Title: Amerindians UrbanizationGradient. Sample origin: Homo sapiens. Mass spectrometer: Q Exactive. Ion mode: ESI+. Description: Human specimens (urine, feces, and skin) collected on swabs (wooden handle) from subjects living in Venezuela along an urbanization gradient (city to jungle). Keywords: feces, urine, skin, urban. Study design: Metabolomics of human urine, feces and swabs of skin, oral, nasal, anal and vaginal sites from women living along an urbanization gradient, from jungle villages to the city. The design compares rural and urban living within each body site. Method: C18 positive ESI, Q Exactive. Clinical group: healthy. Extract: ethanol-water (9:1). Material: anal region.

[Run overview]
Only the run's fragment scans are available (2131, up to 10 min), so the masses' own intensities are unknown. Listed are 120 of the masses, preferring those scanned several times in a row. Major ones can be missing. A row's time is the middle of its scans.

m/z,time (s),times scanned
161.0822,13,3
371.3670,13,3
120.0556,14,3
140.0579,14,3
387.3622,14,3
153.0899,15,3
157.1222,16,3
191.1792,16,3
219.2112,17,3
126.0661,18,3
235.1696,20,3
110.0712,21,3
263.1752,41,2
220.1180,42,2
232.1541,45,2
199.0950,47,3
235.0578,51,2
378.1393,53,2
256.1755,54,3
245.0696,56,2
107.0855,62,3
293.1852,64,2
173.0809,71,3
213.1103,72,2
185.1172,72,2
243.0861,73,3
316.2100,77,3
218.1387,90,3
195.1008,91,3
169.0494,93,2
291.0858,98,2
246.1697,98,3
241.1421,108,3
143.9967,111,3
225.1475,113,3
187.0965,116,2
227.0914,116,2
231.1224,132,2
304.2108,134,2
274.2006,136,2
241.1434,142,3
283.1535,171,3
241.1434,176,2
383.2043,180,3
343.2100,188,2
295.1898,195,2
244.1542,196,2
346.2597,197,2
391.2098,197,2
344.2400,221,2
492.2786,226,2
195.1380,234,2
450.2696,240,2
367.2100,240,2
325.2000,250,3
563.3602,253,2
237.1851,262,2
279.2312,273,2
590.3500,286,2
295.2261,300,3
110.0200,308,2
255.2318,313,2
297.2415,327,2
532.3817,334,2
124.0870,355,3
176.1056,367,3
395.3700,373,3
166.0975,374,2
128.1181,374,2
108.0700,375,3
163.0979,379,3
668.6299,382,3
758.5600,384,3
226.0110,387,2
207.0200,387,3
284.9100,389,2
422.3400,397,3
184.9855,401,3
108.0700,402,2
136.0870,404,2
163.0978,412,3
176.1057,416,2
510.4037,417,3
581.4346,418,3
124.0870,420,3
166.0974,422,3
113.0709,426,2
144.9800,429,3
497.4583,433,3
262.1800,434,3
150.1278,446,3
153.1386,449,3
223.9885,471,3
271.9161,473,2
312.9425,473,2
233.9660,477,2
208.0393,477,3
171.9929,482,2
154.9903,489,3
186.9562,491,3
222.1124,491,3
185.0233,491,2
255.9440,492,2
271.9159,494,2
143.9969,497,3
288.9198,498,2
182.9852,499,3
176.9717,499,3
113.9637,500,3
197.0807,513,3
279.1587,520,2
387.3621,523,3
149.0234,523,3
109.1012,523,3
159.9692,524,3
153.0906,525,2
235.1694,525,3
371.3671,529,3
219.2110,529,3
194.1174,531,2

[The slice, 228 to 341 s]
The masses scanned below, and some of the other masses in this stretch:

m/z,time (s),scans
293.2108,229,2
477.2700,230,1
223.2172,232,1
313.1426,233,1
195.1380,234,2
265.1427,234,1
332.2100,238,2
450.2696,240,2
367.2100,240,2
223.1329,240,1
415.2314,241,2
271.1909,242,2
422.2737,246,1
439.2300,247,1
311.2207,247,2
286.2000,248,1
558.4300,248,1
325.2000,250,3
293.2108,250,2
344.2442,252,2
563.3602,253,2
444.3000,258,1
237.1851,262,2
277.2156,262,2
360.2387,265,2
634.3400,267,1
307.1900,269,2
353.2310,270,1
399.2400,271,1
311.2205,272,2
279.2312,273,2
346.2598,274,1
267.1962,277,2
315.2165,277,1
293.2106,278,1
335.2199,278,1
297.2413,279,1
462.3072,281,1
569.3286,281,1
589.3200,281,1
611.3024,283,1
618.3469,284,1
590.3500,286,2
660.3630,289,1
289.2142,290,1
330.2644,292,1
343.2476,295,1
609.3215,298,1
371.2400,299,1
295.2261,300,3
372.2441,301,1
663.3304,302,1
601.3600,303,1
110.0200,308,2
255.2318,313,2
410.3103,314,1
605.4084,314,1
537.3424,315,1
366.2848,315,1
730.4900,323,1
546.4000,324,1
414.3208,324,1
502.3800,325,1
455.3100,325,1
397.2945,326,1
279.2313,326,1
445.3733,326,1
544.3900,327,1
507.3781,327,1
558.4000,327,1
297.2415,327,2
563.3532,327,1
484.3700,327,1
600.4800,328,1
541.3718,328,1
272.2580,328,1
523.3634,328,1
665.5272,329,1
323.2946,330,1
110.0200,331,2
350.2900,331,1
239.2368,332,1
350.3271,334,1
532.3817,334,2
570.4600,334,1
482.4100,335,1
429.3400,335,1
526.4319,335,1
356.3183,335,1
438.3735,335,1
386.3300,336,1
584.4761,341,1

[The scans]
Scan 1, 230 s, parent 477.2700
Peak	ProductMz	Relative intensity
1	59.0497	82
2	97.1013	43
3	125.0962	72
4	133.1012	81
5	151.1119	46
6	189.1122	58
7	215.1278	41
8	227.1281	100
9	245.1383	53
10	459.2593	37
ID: Ion formula probably C23H41O10+. Another ion of the same compound would help confirm this. Estimated probability 0.62.
Annotated peaks: m/z 59.0497 C3H7O+; m/z 97.1013 C7H13+; m/z 151.1119 C10H15O+; m/z 189.1122 C9H17O4+; m/z 215.1278 C11H19O4+; m/z 227.1281 C12H19O4+; m/z 245.1383 C12H21O5+; m/z 459.2593 C23H39O9+ (loss of H2O)

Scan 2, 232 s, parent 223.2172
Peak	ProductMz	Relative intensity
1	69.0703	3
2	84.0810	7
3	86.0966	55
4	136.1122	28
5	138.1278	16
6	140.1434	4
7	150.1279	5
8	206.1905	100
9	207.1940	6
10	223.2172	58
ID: Likely formula C14H26N2 ([M+H]+, ion C14H27N2+). Estimated probability 0.95.
Annotated peaks: m/z 84.0810 C5H10N+; m/z 86.0966 C5H12N+; m/z 136.1122 C9H14N+ (loss of C5H13N); m/z 138.1278 C9H16N+ (loss of C5H11N); m/z 140.1434 C9H18N+ (loss of C5H9N); m/z 150.1279 C10H16N+ (loss of C4H11N); m/z 206.1905 C14H24N+ (loss of NH3); m/z 223.2172 precursor

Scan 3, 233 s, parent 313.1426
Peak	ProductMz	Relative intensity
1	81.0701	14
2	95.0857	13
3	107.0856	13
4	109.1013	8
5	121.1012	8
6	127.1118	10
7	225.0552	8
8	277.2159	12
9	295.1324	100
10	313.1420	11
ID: Formula only (level 4): ion C19H21O4+; adduct uncertain.
Annotated peaks: m/z 81.0701 C6H9+; m/z 95.0857 C7H11+; m/z 107.0856 C8H11+; m/z 109.1013 C8H13+; m/z 127.1118 C8H15O+; m/z 225.0552 C14H9O3+ (loss of C5H12O); m/z 295.1324 C19H19O3+ (loss of H2O); m/z 313.1420 precursor

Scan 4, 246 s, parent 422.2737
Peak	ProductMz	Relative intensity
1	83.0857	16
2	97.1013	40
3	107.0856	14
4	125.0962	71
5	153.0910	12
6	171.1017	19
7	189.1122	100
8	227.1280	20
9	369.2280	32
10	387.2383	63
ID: Likely formula C20H36O8 ([M+NH4]+, ion C20H40NO8+). Estimated probability 0.99.
Annotated peaks: m/z 83.0857 C6H11+; m/z 97.1013 C7H13+; m/z 107.0856 C8H11+; m/z 153.0910 C9H13O2+; m/z 171.1017 C9H15O3+; m/z 189.1122 C9H17O4+; m/z 227.1280 C12H19O4+; m/z 369.2280 C20H33O6+ (loss of 2 H2O + NH3); m/z 387.2383 C20H35O7+ (loss of H2O + NH3)

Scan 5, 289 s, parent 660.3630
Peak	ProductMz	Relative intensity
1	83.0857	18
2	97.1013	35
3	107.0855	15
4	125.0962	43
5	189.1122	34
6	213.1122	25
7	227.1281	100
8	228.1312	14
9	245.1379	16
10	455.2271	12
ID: Fragments with one fitting formula: 107.0855 C8H11+, 97.1013 C7H13+, 83.0857 C6H11+.

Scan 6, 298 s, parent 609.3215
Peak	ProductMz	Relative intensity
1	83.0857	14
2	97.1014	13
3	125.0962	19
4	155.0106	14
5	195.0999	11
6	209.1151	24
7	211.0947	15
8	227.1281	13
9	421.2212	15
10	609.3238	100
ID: Likely formula C30H50O11 ([M+Na]+, ion C30H50NaO11+). Another ion of the same compound would help confirm this. Estimated probability 0.90.
Annotated peaks: m/z 83.0857 C6H11+; m/z 97.1014 C7H13+; m/z 195.0999 C9H16NaO3+; m/z 209.1151 C10H18NaO3+; m/z 211.0947 C9H16NaO4+; m/z 227.1281 C12H19O4+; m/z 609.3238 precursor

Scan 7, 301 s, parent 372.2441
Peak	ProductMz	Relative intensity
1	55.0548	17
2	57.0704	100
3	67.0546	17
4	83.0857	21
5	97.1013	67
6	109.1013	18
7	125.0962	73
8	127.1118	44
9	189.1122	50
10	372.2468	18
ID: Fragments with one fitting formula: 109.1013 C8H13+, 97.1013 C7H13+, 83.0857 C6H11+, 67.0546 C5H7+, 57.0704 C4H9+, 55.0548 C4H7+.

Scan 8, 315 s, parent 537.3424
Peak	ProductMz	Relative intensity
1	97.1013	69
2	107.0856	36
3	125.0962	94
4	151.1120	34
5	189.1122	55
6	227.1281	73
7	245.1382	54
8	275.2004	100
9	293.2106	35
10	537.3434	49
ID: The ion is best explained as C30H49O8+.
Annotated peaks: m/z 97.1013 C7H13+; m/z 107.0856 C8H11+; m/z 151.1120 C10H15O+; m/z 189.1122 C9H17O4+; m/z 227.1281 C12H19O4+; m/z 245.1382 C12H21O5+; m/z 275.2004 C18H27O2+; m/z 293.2106 C18H29O3+; m/z 537.3434 precursor

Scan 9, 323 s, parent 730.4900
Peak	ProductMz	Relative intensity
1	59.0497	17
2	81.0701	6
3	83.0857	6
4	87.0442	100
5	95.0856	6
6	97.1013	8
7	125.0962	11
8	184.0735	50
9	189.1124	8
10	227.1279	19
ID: Ranked ion formulas (unconfirmed): C42H68NO9+, score 0.54. If right, neutral C42H67NO9, [M+H]+. If C42H68NO9+: peaks explained: 227.1279 C12H19O4+, 189.1124 C9H17O4+, 97.1013 C7H13+, 95.0856 C7H11+, 87.0442 C4H7O2+, 83.0857 C6H11+, 81.0701 C6H9+, 59.0497 C3H7O+.

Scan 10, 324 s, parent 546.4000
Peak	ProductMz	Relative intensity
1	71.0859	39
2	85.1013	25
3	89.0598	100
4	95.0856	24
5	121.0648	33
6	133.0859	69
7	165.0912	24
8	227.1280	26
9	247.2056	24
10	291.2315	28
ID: Tentatively CCCCCCCCCc1ccc(OCCOCCOCCOCCOCCOCCOCCO)cc1 (C29H52O8, [M+NH4]+). Estimated probability 0.51.
Candidates for C29H52O8 [M+NH4]+, with the chance of each: CCCCCCCCCc1ccc(OCCOCCOCCOCCOCCOCCOCCO)cc1 (51%); CCCCCCC(C)(C)c1ccc(OCCOCCOCCOCCOCCOCCOCCO)cc1 (9%); CCC(C)CCC(CC)c1ccc(OCCOCCOCCOCCOCCOCCOCCO)cc1 (4%); something else (36%)
Annotated peaks: m/z 71.0859 C5H11+; m/z 85.1013 C6H13+; m/z 95.0856 C7H11+; m/z 121.0648 C8H9O+; m/z 165.0912 C10H13O2+; m/z 227.1280 C12H19O4+; m/z 247.2056 C17H27O+; m/z 291.2315 C19H31O2+

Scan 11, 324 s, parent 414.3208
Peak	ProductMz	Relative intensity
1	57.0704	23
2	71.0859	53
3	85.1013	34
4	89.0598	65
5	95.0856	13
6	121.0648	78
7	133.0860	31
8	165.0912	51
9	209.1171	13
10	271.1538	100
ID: [M+NH4]+ of C23H40O5; a weak lead is nonoxynol 4, CCCCCCCCCc1ccc(OCCOCCOCCOCCO)cc1 or something close to it. Estimated probability 0.51.
Annotated peaks: m/z 57.0704 C4H9+; m/z 71.0859 C5H11+; m/z 85.1013 C6H13+; m/z 95.0856 C7H11+; m/z 121.0648 C8H9O+; m/z 165.0912 C10H13O2+; m/z 209.1171 C12H17O3+; m/z 271.1538 C14H23O5+

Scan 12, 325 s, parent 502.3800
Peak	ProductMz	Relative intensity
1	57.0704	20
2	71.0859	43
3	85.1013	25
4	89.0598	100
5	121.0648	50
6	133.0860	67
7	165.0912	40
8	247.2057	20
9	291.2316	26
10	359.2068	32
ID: Fragments with one fitting formula: 89.0598 C4H9O2+, 85.1013 C6H13+, 71.0859 C5H11+, 57.0704 C4H9+. Commonly read as 89.0598 (polyethylene glycol unit), though other structures fit.

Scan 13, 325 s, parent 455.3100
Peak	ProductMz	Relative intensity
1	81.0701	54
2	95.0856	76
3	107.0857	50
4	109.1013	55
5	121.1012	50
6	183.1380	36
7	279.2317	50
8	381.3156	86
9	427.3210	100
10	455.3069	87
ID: Fragments with one fitting formula: 109.1013 C8H13+, 107.0857 C8H11+, 95.0856 C7H11+, 81.0701 C6H9+.

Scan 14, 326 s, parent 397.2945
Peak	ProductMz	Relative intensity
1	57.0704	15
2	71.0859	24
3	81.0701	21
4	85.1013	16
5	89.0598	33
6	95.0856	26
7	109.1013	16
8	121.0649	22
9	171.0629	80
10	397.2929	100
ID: Appears at about the same time as scan 11, and the two masses fit one molecule, C23H40O5, as [M+NH4]+ there and [M+H]+ here. The ion is then C23H41O5+.
Candidates for C23H40O5 [M+H]+, with the chance of each: CCCCCCC(C)(C)c1ccc(OCCOCCOCCOCCO)cc1 (15%); nonoxynol 4, CCCCCCCCCc1ccc(OCCOCCOCCOCCO)cc1 (14%); something else (71%)
Annotated peaks: m/z 57.0704 C4H9+; m/z 71.0859 C5H11+; m/z 81.0701 C6H9+; m/z 85.1013 C6H13+; m/z 95.0856 C7H11+; m/z 109.1013 C8H13+; m/z 121.0649 C8H9O+; m/z 397.2929 precursor

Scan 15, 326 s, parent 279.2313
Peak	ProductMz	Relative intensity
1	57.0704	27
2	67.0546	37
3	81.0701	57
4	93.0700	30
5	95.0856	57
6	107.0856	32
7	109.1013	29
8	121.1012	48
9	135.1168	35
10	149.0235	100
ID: Ion formula C18H31O2+; adduct and structure open. Possibly formed in the source. Estimated probability 1.00.
Annotated peaks: m/z 57.0704 C4H9+; m/z 67.0546 C5H7+; m/z 81.0701 C6H9+; m/z 93.0700 C7H9+; m/z 95.0856 C7H11+; m/z 107.0856 C8H11+; m/z 109.1013 C8H13+; m/z 135.1168 C10H15+

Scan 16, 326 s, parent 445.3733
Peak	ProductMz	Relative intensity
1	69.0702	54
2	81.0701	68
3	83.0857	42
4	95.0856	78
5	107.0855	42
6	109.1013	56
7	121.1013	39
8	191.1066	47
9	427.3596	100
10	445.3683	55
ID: Fragments with one fitting formula: 109.1013 C8H13+, 107.0855 C8H11+, 95.0856 C7H11+, 83.0857 C6H11+, 81.0701 C6H9+, 69.0702 C5H9+.

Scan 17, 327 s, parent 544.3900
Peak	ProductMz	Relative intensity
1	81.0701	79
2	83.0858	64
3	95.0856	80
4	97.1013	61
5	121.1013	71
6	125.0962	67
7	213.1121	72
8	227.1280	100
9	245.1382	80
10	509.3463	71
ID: Fragments with one fitting formula: 97.1013 C7H13+, 95.0856 C7H11+, 83.0858 C6H11+, 81.0701 C6H9+.

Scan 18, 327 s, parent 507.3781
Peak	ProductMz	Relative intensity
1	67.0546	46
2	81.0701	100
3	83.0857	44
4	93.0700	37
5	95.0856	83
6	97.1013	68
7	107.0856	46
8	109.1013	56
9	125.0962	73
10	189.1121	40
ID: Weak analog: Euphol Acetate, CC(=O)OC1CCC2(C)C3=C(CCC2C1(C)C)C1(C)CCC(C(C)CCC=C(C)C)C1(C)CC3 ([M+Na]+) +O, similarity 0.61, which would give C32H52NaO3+. Ranked ion formulas (unconfirmed): C29H51N2O5+, score 0.48; C27H56O6P+, score 0.09. Fragments with one fitting formula: 109.1013 C8H13+, 107.0856 C8H11+, 97.1013 C7H13+, 95.0856 C7H11+, 93.0700 C7H9+, 83.0857 C6H11+, 81.0701 C6H9+, 67.0546 C5H7+.

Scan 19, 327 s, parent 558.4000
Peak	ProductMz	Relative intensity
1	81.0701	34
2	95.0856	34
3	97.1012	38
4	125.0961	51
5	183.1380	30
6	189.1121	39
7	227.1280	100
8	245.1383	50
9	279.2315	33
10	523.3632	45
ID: Ion formula probably C30H56NO8+.
Annotated peaks: m/z 81.0701 C6H9+; m/z 95.0856 C7H11+; m/z 97.1012 C7H13+; m/z 183.1380 C11H19O2+; m/z 189.1121 C9H17O4+; m/z 227.1280 C12H19O4+; m/z 245.1383 C12H21O5+; m/z 279.2315 C18H31O2+; m/z 523.3632 C30H51O7+ (loss of H2O + NH3)

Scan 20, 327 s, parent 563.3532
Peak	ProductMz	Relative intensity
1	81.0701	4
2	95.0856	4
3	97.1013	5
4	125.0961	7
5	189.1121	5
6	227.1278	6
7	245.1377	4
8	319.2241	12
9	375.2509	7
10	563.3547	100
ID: Ion formula probably C30H52NaO8+.
Annotated peaks: m/z 81.0701 C6H9+; m/z 95.0856 C7H11+; m/z 97.1013 C7H13+; m/z 189.1121 C9H17O4+; m/z 227.1278 C12H19O4+; m/z 245.1377 C12H21O5+; m/z 319.2241 C18H32NaO3+; m/z 375.2509 C21H36NaO4+; m/z 563.3547 precursor

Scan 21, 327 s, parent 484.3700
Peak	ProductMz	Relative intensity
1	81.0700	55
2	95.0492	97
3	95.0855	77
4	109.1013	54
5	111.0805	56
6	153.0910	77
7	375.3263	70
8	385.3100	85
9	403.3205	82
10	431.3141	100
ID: Fragments with one fitting formula: 109.1013 C8H13+, 95.0855 C7H11+, 81.0700 C6H9+.

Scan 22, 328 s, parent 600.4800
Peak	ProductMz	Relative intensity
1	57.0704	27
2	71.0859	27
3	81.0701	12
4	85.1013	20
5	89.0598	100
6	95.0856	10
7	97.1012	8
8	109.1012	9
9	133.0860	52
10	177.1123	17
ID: Ion formula probably C34H66NO7+. Another ion of the same compound would help confirm this. Estimated probability 0.56.
Annotated peaks: m/z 57.0704 C4H9+; m/z 71.0859 C5H11+; m/z 81.0701 C6H9+; m/z 85.1013 C6H13+; m/z 95.0856 C7H11+; m/z 97.1012 C7H13+; m/z 109.1012 C8H13+

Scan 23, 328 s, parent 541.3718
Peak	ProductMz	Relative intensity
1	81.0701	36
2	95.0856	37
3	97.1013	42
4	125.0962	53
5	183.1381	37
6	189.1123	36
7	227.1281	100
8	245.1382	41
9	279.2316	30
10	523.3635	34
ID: Ion formula probably C30H53O8+. Estimated probability 0.56.
Annotated peaks: m/z 81.0701 C6H9+; m/z 95.0856 C7H11+; m/z 97.1013 C7H13+; m/z 183.1381 C11H19O2+; m/z 189.1123 C9H17O4+; m/z 227.1281 C12H19O4+; m/z 245.1382 C12H21O5+; m/z 279.2316 C18H31O2+; m/z 523.3635 C30H51O7+ (loss of H2O)

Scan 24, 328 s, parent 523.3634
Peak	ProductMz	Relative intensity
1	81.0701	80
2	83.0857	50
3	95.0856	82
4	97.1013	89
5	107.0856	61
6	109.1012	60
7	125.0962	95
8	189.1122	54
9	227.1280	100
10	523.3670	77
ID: Ranked ion formulas (unconfirmed): C30H51O7+, score 0.84. If C30H51O7+: peaks explained: 227.1280 C12H19O4+, 189.1122 C9H17O4+, 109.1012 C8H13+, 107.0856 C8H11+, 97.1013 C7H13+, 95.0856 C7H11+, 83.0857 C6H11+, 81.0701 C6H9+.

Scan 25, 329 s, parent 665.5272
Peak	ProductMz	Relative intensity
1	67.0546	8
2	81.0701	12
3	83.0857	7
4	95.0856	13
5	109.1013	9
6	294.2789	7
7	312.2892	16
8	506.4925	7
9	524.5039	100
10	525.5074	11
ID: Ion formula C35H74N2O7P+; adduct and structure open. Estimated probability 0.98.
Annotated peaks: m/z 67.0546 C5H7+; m/z 81.0701 C6H9+; m/z 83.0857 C6H11+; m/z 95.0856 C7H11+; m/z 109.1013 C8H13+; m/z 294.2789 C19H36NO+; m/z 312.2892 C19H38NO2+; m/z 506.4925 C33H64NO2+; m/z 524.5039 C33H66NO3+

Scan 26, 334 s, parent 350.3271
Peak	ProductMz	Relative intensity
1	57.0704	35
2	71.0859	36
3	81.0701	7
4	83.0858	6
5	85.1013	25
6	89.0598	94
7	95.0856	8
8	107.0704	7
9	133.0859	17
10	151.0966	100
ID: [M+NH4]+ of C19H40O4; a weak lead is 2-[2-(2-tridecoxyethoxy)ethoxy]ethanol, CCCCCCCCCCCCCOCCOCCOCCO or something close to it. Estimated probability 0.56.
Annotated peaks: m/z 57.0704 C4H9+; m/z 71.0859 C5H11+; m/z 81.0701 C6H9+; m/z 83.0858 C6H11+; m/z 85.1013 C6H13+; m/z 95.0856 C7H11+; m/z 107.0704 C4H11O3+; m/z 151.0966 C6H15O4+

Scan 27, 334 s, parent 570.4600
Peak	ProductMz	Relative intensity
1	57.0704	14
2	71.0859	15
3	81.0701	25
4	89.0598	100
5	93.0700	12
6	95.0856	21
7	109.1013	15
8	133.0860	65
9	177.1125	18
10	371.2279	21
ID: Likely formula C29H60O9 ([M+NH4]+, ion C29H64NO9+). This scan alone may not settle the call. Estimated probability 0.89.
Candidates for C29H60O9 [M+NH4]+, with the chance of each: CCCCCCCCCCCCCOCCOCCOCCOCCOCCOCCOCCOCCO (15%); CC(C)CCCCCCCCCCOCCOCCOCCOCCOCCOCCOCCOCCO (5%); something else (80%)
Annotated peaks: m/z 57.0704 C4H9+; m/z 71.0859 C5H11+; m/z 81.0701 C6H9+; m/z 89.0598 C4H9O2+; m/z 93.0700 C7H9+; m/z 95.0856 C7H11+; m/z 109.1013 C8H13+; m/z 177.1125 C8H17O4+; m/z 371.2279 C16H35O9+

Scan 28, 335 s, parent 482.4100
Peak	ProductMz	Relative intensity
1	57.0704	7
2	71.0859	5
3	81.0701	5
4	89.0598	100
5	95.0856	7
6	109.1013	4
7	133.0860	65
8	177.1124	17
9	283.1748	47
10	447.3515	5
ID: Fragments with one fitting formula: 95.0856 C7H11+, 89.0598 C4H9O2+, 81.0701 C6H9+, 71.0859 C5H11+, 57.0704 C4H9+. Commonly read as 89.0598 (polyethylene glycol unit), though other structures fit.

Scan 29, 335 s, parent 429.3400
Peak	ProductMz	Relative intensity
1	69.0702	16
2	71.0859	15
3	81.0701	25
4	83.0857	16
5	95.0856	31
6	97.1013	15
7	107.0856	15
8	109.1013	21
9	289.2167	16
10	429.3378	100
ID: Ranked ion formulas (unconfirmed): C25H49O3S+, score 0.68. If C25H49O3S+: fragment formulas: 109.1013 C8H13+, 107.0856 C8H11+, 97.1013 C7H13+, 95.0856 C7H11+, 83.0857 C6H11+, 81.0701 C6H9+, 71.0859 C5H11+, 69.0702 C5H9+.

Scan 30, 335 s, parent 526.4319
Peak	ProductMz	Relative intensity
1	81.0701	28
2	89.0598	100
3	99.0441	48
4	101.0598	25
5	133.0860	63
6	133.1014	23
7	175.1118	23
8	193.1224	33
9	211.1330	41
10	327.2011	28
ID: Likely formula C27H56O8 ([M+NH4]+, ion C27H60NO8+). This scan alone may not settle the call. Estimated probability 0.92.
Candidates for C27H56O8 [M+NH4]+, with the chance of each: CCCCCCCCCCCCCOCCOCCOCCOCCOCCOCCOCCO (17%); CCCCCCCCCCCC(C)OCCOCCOCCOCCOCCOCCOCCO (in silico) (9%); something else (74%)
Annotated peaks: m/z 81.0701 C6H9+; m/z 99.0441 C5H7O2+; m/z 101.0598 C5H9O2+; m/z 175.1118 C12H15O+; m/z 193.1224 C12H17O2+; m/z 211.1330 C12H19O3+; m/z 327.2011 C14H31O8+

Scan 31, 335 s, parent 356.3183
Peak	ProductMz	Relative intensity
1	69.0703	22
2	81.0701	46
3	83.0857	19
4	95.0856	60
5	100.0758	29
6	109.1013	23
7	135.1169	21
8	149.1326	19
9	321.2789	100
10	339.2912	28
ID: Neutral losses: NH3 to 339.2912. Fragments with one fitting formula: 149.1326 C11H17+, 135.1169 C10H15+, 109.1013 C8H13+, 100.0758 C5H10NO+, 95.0856 C7H11+, 83.0857 C6H11+, 81.0701 C6H9+, 69.0703 C5H9+.

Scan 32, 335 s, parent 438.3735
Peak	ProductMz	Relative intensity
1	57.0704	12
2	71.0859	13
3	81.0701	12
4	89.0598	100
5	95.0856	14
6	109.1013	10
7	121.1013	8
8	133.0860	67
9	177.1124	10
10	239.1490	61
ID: Fragments with one fitting formula: 109.1013 C8H13+, 95.0856 C7H11+, 89.0598 C4H9O2+, 81.0701 C6H9+, 71.0859 C5H11+, 57.0704 C4H9+. Commonly read as 89.0598 (polyethylene glycol unit), though other structures fit.

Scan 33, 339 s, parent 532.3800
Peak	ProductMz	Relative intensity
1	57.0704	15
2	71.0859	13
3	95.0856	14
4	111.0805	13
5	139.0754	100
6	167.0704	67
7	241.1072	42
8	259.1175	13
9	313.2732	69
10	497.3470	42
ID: Ion formula probably C26H55NNaO8+. Another ion of the same compound would help confirm this. Estimated probability 0.84.
Annotated peaks: m/z 57.0704 C4H9+; m/z 71.0859 C5H11+; m/z 95.0856 C7H11+; m/z 111.0805 C7H11O+; m/z 139.0754 C8H11O2+; m/z 167.0704 C9H11O3+; m/z 241.1072 C12H17O5+; m/z 259.1175 C12H19O6+; m/z 313.2732 C19H37O3+

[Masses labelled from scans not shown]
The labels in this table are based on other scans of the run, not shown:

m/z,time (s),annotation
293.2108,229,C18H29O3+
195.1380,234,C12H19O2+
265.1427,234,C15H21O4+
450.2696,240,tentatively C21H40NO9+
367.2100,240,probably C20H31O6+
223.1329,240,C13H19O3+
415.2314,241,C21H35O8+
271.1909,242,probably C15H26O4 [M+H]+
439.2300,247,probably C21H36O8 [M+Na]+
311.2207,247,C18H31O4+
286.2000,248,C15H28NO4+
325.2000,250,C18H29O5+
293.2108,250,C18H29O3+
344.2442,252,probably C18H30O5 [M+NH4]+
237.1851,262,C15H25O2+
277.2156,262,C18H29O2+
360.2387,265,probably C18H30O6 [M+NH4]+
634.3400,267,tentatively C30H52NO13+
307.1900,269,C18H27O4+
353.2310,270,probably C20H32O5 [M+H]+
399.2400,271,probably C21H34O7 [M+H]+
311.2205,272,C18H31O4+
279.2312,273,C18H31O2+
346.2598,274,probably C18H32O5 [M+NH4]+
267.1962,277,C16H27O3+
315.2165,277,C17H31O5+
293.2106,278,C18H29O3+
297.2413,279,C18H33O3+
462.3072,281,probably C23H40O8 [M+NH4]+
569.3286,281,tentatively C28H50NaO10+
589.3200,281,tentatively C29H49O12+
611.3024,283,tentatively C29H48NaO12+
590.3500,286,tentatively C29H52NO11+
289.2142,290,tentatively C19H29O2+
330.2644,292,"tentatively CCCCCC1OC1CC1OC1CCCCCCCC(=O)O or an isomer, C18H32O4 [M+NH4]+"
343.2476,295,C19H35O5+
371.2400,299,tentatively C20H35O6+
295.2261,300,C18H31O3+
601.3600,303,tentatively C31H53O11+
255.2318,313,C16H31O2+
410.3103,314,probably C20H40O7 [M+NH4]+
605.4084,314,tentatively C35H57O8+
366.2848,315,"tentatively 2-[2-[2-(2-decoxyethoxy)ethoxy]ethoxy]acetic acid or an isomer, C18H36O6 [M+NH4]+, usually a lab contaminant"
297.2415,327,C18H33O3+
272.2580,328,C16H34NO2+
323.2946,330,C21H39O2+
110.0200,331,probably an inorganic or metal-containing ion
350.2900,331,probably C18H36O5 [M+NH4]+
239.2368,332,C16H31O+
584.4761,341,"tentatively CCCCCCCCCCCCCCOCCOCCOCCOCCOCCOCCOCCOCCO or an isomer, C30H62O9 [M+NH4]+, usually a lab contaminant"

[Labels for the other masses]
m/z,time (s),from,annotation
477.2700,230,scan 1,tentatively C23H41O10+
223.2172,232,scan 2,probably C14H26N2 [M+H]+
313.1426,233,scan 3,C19H21O4+
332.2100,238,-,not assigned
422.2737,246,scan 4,probably C20H36O8 [M+NH4]+
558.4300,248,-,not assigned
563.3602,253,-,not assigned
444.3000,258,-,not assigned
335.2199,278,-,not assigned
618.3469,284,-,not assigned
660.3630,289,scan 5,not assigned
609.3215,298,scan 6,probably C30H50O11 [M+Na]+
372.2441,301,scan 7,not assigned
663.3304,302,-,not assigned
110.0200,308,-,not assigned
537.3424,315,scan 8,C30H49O8+
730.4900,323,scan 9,not assigned
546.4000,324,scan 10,"tentatively CCCCCCCCCc1ccc(OCCOCCOCCOCCOCCOCCOCCO)cc1, C29H52O8 [M+NH4]+, usually a lab contaminant"
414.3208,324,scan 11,"tentatively nonoxynol 4 or an isomer, C23H40O5 [M+NH4]+, usually a lab contaminant"
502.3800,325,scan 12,not assigned
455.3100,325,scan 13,not assigned
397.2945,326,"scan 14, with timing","probably [M+H]+ of the molecule that gives 414.3208 (tentatively nonoxynol 4 or an isomer), usually a lab contaminant"
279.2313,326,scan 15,C18H31O2+
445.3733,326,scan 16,not assigned
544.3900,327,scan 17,not assigned
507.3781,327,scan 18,not assigned
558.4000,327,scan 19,tentatively C30H56NO8+
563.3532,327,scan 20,tentatively C30H52NaO8+
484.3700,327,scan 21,not assigned
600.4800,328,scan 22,tentatively C34H66NO7+
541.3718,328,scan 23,tentatively C30H53O8+
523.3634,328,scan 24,not assigned
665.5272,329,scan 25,C35H74N2O7P+
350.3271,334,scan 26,"tentatively 2-[2-(2-tridecoxyethoxy)ethoxy]ethanol or an isomer, C19H40O4 [M+NH4]+, usually a lab contaminant"
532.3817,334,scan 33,tentatively C26H55NNaO8+
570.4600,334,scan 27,probably C29H60O9 [M+NH4]+
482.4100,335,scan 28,not assigned
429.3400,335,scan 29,not assigned
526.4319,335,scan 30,probably C27H56O8 [M+NH4]+
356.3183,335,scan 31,not assigned
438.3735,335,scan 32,not assigned
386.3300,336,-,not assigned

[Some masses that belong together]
- At 324 s, 2 masses probably come from one molecule, tentatively nonoxynol 4 or an isomer (C23H40O5), usually a lab contaminant: 414.3208 [M+NH4]+ and 397.2945 [M+H]+.